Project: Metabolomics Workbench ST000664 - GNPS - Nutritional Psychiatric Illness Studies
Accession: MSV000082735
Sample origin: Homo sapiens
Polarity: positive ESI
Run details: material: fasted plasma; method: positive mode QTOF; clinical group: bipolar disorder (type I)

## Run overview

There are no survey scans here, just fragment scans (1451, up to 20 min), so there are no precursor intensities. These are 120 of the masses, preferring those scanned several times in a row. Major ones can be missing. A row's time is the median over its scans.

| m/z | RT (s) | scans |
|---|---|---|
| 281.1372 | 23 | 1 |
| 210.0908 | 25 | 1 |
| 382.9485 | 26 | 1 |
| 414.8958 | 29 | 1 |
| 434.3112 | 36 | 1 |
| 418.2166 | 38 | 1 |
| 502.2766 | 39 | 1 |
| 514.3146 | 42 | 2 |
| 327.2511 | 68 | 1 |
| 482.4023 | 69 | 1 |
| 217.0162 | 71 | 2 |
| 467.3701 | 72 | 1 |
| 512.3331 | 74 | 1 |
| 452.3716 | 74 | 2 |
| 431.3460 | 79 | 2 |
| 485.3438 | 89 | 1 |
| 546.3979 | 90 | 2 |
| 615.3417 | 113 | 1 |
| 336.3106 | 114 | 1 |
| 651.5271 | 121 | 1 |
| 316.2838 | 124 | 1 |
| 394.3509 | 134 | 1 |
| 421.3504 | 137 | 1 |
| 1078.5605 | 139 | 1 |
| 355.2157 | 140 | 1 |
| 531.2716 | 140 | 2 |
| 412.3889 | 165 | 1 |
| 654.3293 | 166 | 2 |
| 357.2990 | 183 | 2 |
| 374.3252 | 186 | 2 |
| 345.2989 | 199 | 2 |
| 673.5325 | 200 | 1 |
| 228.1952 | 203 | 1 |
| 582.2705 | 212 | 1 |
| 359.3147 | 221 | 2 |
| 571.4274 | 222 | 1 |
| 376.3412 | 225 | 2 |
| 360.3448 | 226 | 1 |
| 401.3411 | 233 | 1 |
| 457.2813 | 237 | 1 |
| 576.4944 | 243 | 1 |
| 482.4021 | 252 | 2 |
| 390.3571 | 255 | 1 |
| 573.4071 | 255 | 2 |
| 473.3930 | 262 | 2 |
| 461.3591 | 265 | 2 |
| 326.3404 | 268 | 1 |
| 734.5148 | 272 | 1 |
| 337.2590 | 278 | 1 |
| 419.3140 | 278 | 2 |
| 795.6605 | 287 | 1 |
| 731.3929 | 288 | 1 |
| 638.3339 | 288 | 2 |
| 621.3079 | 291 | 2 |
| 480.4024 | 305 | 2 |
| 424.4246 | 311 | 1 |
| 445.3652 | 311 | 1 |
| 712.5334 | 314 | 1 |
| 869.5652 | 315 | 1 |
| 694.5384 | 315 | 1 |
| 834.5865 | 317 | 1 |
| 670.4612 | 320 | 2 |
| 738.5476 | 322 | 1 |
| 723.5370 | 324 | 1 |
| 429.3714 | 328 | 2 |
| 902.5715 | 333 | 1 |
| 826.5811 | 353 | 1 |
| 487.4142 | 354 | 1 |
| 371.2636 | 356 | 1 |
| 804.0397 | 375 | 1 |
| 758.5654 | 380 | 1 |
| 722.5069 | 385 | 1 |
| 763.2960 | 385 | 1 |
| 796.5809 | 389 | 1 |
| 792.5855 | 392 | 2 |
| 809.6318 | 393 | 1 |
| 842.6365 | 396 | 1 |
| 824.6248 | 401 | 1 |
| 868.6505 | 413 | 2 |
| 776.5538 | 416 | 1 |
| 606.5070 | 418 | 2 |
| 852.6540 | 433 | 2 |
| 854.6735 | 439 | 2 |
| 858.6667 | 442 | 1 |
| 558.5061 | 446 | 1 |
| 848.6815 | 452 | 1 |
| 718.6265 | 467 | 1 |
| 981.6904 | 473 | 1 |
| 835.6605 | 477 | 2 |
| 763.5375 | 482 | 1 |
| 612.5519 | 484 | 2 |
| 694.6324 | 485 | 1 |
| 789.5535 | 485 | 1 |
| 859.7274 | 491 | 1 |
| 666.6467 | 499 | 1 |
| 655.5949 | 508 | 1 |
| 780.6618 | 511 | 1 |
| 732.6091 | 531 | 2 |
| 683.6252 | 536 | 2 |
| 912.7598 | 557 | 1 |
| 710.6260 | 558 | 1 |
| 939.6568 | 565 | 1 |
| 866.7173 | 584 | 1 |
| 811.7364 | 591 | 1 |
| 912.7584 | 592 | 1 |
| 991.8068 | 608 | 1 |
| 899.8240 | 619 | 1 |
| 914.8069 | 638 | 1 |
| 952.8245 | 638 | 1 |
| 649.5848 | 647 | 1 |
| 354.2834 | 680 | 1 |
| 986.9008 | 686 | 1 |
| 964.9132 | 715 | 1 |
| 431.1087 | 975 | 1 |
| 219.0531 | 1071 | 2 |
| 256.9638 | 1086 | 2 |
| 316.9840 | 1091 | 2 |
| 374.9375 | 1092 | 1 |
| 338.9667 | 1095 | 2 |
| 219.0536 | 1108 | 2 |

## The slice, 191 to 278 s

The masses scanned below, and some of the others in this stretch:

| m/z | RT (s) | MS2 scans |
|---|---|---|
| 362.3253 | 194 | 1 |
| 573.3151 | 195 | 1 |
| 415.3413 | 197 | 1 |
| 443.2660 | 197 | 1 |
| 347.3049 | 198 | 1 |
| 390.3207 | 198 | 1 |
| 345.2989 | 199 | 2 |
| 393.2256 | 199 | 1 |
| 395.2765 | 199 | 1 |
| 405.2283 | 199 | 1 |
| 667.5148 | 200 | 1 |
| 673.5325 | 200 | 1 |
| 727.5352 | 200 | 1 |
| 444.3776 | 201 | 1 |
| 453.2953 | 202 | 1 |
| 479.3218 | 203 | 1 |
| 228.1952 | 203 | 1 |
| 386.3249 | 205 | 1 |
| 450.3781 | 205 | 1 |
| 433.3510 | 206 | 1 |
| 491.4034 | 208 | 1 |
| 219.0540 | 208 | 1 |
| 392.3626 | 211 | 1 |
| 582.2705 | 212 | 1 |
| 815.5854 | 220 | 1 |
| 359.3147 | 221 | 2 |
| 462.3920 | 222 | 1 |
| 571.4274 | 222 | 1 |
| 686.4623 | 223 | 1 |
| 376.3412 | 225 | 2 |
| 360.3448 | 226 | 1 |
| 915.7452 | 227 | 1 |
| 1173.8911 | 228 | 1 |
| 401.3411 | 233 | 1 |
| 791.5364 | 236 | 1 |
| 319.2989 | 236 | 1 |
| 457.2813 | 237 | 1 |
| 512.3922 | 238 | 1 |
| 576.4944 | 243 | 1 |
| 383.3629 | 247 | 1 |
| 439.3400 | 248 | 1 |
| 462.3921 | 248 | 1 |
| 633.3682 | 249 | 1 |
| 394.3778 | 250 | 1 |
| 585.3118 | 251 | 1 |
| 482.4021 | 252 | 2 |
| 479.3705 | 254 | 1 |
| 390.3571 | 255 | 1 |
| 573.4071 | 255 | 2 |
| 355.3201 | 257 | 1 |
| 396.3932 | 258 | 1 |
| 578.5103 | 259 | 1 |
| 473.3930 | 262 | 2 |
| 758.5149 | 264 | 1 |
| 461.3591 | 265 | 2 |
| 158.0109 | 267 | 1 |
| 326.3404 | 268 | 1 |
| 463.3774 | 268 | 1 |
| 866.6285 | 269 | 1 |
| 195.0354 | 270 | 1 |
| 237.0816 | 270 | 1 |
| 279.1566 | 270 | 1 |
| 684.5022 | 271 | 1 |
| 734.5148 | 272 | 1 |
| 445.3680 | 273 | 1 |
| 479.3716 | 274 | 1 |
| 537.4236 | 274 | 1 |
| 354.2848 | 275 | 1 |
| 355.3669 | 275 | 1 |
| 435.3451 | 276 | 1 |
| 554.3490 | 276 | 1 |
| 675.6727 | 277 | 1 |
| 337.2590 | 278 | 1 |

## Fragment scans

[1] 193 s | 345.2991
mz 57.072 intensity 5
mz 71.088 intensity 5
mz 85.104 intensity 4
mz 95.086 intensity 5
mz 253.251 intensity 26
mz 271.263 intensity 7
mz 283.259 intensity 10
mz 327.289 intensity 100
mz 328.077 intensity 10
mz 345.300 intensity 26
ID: Tentatively the lipid MG 17:0 (C20H40O4, [M+H]+).
Assigned peaks:
- 345.300 precursor
- 327.289 C20H39O3+ loss of H2O
- 271.263 C17H35O2+ loss of C3H6O2
- 253.251 C17H33O+ loss of C3H8O3
- 95.086 C7H11+

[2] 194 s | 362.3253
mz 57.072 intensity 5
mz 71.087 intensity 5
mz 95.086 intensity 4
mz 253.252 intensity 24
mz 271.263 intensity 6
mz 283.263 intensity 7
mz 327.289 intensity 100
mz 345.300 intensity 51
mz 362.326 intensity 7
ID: Elutes with scan 1, and together they fit one molecule, C20H40O4, as [M+H]+ there and [M+NH4]+ here. Likely the lipid MG 17:0 (C20H40O4, [M+NH4]+).
Assigned peaks:
- 362.326 precursor
- 345.300 C20H41O4+ loss of NH3
- 327.289 C20H39O3+ loss of H2O + NH3
- 283.263 C18H35O2+
- 271.263 C17H35O2+ loss of C3H9NO2
- 253.252 C17H33O+
- 95.086 C7H11+

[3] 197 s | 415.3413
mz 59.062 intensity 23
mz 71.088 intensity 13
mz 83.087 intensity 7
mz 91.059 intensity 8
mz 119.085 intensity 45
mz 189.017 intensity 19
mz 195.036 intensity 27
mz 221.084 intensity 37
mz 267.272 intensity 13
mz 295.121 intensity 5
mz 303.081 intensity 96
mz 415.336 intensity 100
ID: Ion formula probably C24H47O5+. A better scan would help confirm this.

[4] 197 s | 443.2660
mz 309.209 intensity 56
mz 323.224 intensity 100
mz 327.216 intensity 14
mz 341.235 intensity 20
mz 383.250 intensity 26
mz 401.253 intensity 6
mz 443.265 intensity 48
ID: Precursor loses C2H4O2 to 383.250. Tentative formulas, best first: C20H45O6P2+, score 0.26. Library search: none.

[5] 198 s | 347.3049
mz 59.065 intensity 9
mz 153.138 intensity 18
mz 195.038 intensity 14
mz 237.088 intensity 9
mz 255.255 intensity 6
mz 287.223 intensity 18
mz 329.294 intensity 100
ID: Ion formula probably C20H44O2P+. A better scan would help confirm this.

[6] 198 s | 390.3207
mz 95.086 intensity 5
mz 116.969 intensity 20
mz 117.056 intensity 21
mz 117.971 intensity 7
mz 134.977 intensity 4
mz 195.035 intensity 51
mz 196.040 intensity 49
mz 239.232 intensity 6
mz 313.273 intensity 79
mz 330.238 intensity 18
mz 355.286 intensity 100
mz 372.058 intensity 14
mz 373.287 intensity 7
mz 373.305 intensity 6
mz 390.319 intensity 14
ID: C21H44NO5+; most likely C21H40O5 as [M+NH4]+. No structure assigned.
Assigned peaks:
- 390.319 precursor
- 355.286 C21H39O4+ loss of H2O + NH3
- 313.273 C19H37O3+ loss of C2H7NO2
- 117.056 C5H9O3+
- 95.086 C7H11+

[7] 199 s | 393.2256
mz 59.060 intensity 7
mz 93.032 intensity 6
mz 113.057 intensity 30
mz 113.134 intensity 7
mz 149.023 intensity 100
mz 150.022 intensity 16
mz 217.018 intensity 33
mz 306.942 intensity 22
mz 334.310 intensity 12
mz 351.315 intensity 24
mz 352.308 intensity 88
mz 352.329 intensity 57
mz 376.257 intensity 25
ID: Ion formula probably C22H33O6+. A better scan would help confirm this.

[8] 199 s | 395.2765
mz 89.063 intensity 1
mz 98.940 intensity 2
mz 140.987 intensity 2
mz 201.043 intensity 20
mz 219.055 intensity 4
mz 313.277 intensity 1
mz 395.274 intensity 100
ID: Elutes with scan 6, and together they fit one molecule, C21H40O5, as [M+NH4]+ there and [M+Na]+ here. That would make the ion C21H40NaO5+.

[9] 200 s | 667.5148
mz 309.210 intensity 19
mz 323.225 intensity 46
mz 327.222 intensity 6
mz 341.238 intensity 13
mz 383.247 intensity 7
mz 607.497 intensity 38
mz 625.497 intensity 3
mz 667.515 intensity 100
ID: Precursor loses C2H4O2 to 607.497. Tentative formulas, best first: C38H72N2O5P+, score 0.12. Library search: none.

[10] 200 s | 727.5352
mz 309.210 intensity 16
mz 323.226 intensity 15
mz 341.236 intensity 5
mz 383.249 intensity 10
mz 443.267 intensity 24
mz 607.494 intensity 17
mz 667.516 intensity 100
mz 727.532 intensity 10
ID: Precursor loses C2H4O2 to 667.516. Tentative formulas, best first: C40H76N2O7P+, score 0.11. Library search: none.

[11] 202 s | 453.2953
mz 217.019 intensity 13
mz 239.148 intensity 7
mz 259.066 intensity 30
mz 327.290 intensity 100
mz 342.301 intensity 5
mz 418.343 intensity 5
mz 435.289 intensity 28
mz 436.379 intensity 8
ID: C22H46O7P+; most likely C22H45O7P as [M+H]+. No structure assigned.
Assigned peaks:
- 435.289 C22H44O6P+ loss of H2O
- 327.290 C20H39O3+
Possible structures for C22H45O7P [M+H]+ (probability):
- CCCCCCCCCCCCCCCCC(=O)OCC(O)COP(=O)(OC)OC (in silico), p=16%
- none of these, p=84%

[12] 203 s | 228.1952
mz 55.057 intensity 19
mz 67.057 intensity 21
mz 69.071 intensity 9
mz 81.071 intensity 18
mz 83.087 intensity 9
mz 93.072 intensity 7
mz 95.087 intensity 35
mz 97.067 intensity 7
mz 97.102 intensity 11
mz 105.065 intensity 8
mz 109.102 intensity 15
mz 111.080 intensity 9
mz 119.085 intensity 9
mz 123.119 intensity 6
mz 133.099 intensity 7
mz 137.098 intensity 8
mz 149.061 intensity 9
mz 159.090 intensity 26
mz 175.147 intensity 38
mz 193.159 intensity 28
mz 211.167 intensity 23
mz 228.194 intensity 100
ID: The ion is C13H26NO2+. A better scan would help confirm this.

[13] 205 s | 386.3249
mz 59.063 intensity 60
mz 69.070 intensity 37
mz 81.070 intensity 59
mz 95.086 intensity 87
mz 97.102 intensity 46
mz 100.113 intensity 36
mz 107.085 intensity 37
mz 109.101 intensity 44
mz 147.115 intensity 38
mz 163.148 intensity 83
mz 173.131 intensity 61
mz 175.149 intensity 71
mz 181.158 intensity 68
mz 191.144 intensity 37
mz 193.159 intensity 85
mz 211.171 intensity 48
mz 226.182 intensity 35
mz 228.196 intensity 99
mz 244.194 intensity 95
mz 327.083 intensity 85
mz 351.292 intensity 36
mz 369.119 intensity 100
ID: Precursor loses H2O + NH3 to 351.292. By mass alone: 109.101 C8H13+, 107.085 C8H11+, 100.113 C6H14N+, 97.102 C7H13+, 95.086 C7H11+, 81.070 C6H9+, 69.070 C5H9+. No confident formula. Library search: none.

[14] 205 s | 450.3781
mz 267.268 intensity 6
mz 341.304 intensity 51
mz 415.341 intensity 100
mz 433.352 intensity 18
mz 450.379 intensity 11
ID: Tentatively 3-(2,3-Dihydroxypropoxy)-2-hydroxypropyl stearate, CCCCCCCCCCCCCCCCCC(=O)OCC(O)COCC(O)CO or a related isomer (C24H48O6, [M+NH4]+).
Assigned peaks:
- 450.379 precursor
- 433.352 C24H49O6+ loss of NH3
- 415.341 C24H47O5+ loss of H2O + NH3
- 341.304 C21H41O3+

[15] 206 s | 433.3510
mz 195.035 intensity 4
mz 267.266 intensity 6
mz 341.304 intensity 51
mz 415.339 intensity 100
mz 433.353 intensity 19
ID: Comes out with scan 14, and the two masses fit one molecule, C24H48O6, as [M+NH4]+ there and [M+H]+ here. Tentatively 3-(2,3-Dihydroxypropoxy)-2-hydroxypropyl stearate, CCCCCCCCCCCCCCCCCC(=O)OCC(O)COCC(O)CO or a related isomer (C24H48O6, [M+H]+). Class: Glycerolipids.
Assigned peaks:
- 433.353 precursor
- 415.339 C24H47O5+ loss of H2O
- 341.304 C21H41O3+ loss of C3H8O3
- 267.266 C18H35O+

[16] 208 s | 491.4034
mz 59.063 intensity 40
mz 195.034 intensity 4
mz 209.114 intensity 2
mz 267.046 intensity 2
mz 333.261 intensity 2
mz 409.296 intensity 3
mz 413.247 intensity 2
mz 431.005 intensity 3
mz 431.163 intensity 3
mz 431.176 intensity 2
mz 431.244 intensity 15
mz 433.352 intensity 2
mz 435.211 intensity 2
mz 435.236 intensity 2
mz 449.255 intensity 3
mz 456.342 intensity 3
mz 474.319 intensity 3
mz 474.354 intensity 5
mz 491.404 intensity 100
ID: The ion is C26H55N2O6+. Another ion of the same compound would help confirm this.

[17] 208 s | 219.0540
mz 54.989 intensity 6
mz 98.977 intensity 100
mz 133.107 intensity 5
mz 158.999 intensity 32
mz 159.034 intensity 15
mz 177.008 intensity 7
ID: Likely metal adduct ion.

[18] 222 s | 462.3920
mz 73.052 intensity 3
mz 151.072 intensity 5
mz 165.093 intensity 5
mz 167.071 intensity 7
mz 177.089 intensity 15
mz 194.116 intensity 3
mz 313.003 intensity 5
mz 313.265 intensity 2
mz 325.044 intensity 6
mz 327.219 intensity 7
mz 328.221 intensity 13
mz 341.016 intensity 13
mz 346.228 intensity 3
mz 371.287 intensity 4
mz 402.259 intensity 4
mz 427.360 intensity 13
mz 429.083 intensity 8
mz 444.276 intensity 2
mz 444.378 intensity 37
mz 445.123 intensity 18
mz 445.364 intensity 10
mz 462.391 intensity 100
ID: Ion formula probably C29H52NO3+.

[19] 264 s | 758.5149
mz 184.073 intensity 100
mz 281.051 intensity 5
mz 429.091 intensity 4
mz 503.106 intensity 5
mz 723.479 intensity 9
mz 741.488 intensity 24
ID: Tentative formulas, best first: C44H72NO9+, score 0.36; C37H77NO12P+, score 0.10. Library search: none.

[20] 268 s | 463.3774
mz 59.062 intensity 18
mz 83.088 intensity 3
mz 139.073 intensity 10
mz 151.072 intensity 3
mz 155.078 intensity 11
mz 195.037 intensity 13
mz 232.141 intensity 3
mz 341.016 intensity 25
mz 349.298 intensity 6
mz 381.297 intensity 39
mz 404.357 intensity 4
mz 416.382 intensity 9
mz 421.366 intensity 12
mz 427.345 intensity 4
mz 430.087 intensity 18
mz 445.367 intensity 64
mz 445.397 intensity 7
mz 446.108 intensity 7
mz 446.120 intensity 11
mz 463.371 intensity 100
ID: Ion formula probably C29H51O4+. A better scan would help confirm this.

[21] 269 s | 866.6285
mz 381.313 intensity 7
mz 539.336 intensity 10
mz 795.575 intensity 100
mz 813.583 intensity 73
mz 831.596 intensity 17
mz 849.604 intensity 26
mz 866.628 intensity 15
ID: Precursor loses NH3 to 849.604, H2O + NH3 to 831.596. No confident formula. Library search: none.

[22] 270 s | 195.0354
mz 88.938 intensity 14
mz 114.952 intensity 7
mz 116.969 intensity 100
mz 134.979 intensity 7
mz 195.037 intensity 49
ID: Likely inorganic or metal-containing ion.

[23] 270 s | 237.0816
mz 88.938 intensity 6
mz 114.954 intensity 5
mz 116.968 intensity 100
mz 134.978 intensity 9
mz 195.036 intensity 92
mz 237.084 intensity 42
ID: Likely inorganic or metal-containing ion.

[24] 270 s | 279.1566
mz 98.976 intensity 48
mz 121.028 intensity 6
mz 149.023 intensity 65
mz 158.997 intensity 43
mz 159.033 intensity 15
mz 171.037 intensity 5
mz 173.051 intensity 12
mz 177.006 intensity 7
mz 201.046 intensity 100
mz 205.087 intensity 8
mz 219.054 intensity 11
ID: Probably not a sample metabolite as such: calcium adduct ion, CaC10H27N2O4+.

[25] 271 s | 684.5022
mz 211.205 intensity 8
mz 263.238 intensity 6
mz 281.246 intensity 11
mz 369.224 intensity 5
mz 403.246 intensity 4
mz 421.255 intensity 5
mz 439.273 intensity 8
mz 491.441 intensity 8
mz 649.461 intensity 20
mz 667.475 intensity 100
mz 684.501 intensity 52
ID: No confident formula. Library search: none.

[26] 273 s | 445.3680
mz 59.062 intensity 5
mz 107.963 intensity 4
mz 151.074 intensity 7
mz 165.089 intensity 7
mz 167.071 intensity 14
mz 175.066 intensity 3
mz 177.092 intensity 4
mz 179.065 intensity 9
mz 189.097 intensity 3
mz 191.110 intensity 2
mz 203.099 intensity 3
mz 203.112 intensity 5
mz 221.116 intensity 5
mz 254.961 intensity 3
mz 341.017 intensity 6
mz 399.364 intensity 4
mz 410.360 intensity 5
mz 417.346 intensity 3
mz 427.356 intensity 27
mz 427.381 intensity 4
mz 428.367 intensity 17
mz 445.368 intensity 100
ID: Ion formula probably C29H49O3+. A better scan would help confirm this.
Assigned peaks:
- 445.368 precursor
- 427.356 C29H47O2+ loss of H2O
- 399.364 C28H47O+ loss of CH2O2
- 221.116 C13H17O3+
- 177.092 C11H13O2+
- 167.071 C9H11O3+

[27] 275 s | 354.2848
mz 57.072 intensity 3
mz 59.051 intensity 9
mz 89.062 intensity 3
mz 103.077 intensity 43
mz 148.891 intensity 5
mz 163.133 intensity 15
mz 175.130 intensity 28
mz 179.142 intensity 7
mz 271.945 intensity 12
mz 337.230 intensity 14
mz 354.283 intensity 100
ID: Ion formula probably C17H40NO6+. A better scan would help confirm this.

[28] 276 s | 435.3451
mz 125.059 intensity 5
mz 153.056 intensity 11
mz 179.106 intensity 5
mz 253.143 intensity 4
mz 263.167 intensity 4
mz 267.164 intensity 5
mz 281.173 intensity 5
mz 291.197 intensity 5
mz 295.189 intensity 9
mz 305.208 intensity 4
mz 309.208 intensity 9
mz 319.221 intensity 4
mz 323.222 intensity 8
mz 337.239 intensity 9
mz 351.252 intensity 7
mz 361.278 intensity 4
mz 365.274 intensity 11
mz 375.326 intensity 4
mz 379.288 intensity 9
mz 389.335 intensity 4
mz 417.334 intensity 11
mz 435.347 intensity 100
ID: Ion formula probably C27H47O4+.
Assigned peaks:
- 435.347 precursor
- 417.334 C27H45O3+ loss of H2O
- 375.326 C25H43O2+ loss of C2H4O2
- 351.252 C21H35O4+ loss of C6H12
- 337.239 C20H33O4+ loss of C7H14
- 323.222 C19H31O4+
- 309.208 C18H29O4+
- 295.189 C17H27O4+
- 291.197 C18H27O3+
- 281.173 C16H25O4+
- 253.143 C14H21O4+
- 179.106 C11H15O2+
- 125.059 C7H9O2+

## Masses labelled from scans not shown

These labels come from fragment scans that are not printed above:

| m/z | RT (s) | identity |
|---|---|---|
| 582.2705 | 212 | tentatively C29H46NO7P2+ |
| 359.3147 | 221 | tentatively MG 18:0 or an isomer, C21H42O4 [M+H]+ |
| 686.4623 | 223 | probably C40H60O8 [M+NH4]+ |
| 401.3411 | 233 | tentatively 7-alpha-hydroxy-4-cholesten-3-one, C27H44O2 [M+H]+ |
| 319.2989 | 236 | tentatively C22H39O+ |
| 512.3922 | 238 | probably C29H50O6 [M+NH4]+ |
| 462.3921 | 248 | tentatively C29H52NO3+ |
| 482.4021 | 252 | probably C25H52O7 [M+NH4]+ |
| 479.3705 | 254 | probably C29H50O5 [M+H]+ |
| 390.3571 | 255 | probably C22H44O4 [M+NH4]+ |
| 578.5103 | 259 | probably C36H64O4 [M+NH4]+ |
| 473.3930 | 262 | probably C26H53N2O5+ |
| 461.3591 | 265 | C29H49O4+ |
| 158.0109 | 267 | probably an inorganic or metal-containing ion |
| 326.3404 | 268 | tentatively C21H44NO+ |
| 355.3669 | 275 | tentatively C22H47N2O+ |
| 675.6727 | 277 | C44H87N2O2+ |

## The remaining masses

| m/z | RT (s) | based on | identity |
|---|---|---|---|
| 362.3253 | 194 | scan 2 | likely MG 17:0, C20H40O4 [M+NH4]+ |
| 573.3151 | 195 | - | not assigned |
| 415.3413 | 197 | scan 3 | tentatively C24H47O5+ |
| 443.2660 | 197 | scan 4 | not assigned |
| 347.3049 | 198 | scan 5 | tentatively C20H44O2P+ |
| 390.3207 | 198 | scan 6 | probably C21H40O5 [M+NH4]+ |
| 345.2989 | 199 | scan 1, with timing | probably [M+H]+ of the molecule that gives 362.3253 (likely MG 17:0) |
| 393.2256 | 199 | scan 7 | tentatively C22H33O6+ |
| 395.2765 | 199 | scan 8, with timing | probably [M+Na]+ of the molecule that gives 390.3207 (C21H40O5) |
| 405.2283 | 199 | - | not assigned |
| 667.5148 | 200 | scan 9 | not assigned |
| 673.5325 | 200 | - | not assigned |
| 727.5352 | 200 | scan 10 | not assigned |
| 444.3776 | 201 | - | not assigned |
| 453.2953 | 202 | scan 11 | probably C22H45O7P [M+H]+ |
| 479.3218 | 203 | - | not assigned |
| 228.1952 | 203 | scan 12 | probably C13H26NO2+ |
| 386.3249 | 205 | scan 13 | not assigned |
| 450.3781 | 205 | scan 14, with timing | probably [M+NH4]+ of the molecule that gives 433.3510 (C24H48O6), usually a lab contaminant |
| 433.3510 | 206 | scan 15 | tentatively 3-(2,3-Dihydroxypropoxy)-2-hydroxypropyl stearate or an isomer, C24H48O6 [M+H]+, usually a lab contaminant |
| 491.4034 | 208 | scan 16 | probably C26H55N2O6+ |
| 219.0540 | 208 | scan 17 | probably a metal adduct ion |
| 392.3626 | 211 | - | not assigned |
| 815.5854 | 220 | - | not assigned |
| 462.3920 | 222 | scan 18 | tentatively C29H52NO3+ |
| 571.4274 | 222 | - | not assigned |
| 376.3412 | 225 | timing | probably [M+NH4]+ of the molecule that gives 359.3147 (tentatively MG 18:0 or an isomer) |
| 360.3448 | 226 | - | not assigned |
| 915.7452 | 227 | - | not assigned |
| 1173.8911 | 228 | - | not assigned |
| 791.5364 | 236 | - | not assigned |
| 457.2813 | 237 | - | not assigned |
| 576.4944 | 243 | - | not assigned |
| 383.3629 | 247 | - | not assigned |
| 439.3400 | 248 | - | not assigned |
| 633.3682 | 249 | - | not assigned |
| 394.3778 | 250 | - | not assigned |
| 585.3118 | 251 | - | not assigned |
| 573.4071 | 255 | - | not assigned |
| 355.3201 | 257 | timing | probably [M+H-H2O]+ of the molecule that gives 390.3571 (C22H44O4) |
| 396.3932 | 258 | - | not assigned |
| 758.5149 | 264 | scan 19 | not assigned |
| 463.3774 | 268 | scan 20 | tentatively C29H51O4+ |
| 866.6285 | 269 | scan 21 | not assigned |
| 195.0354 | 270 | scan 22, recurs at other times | probably an inorganic or metal-containing ion (perhaps background, or a peak's tail) |
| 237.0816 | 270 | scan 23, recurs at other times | probably an inorganic or metal-containing ion (perhaps background, or a peak's tail) |
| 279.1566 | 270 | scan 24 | probably a calcium adduct ion |
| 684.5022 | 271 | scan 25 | not assigned |
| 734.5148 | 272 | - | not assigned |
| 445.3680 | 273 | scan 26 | tentatively C29H49O3+ |
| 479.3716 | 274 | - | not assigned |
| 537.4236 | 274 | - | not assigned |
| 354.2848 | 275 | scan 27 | tentatively C17H40NO6+ |
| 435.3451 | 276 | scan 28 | tentatively C27H47O4+ |
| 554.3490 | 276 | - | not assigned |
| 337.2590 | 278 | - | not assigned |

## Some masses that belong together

- At 194 s, 2 masses probably come from one molecule, likely MG 17:0 (C20H40O4): 362.3253 [M+NH4]+ and 345.2989 [M+H]+.
- At 198 s, 2 masses probably come from one molecule, C21H40O5: 390.3207 [M+NH4]+ and 395.2765 [M+Na]+.
- At 206 s, 2 masses probably come from one molecule, tentatively 3-(2,3-Dihydroxypropoxy)-2-hydroxypropyl stearate or an isomer (C24H48O6), usually a lab contaminant: 433.3510 [M+H]+ and 450.3781 [M+NH4]+.
- At 221 s, 2 masses probably come from one molecule, tentatively MG 18:0 or an isomer (C21H42O4): 359.3147 [M+H]+ and 376.3412 [M+NH4]+.
- At 255 s, 2 masses probably come from one molecule, C22H44O4: 390.3571 [M+NH4]+ and 355.3201 [M+H-H2O]+.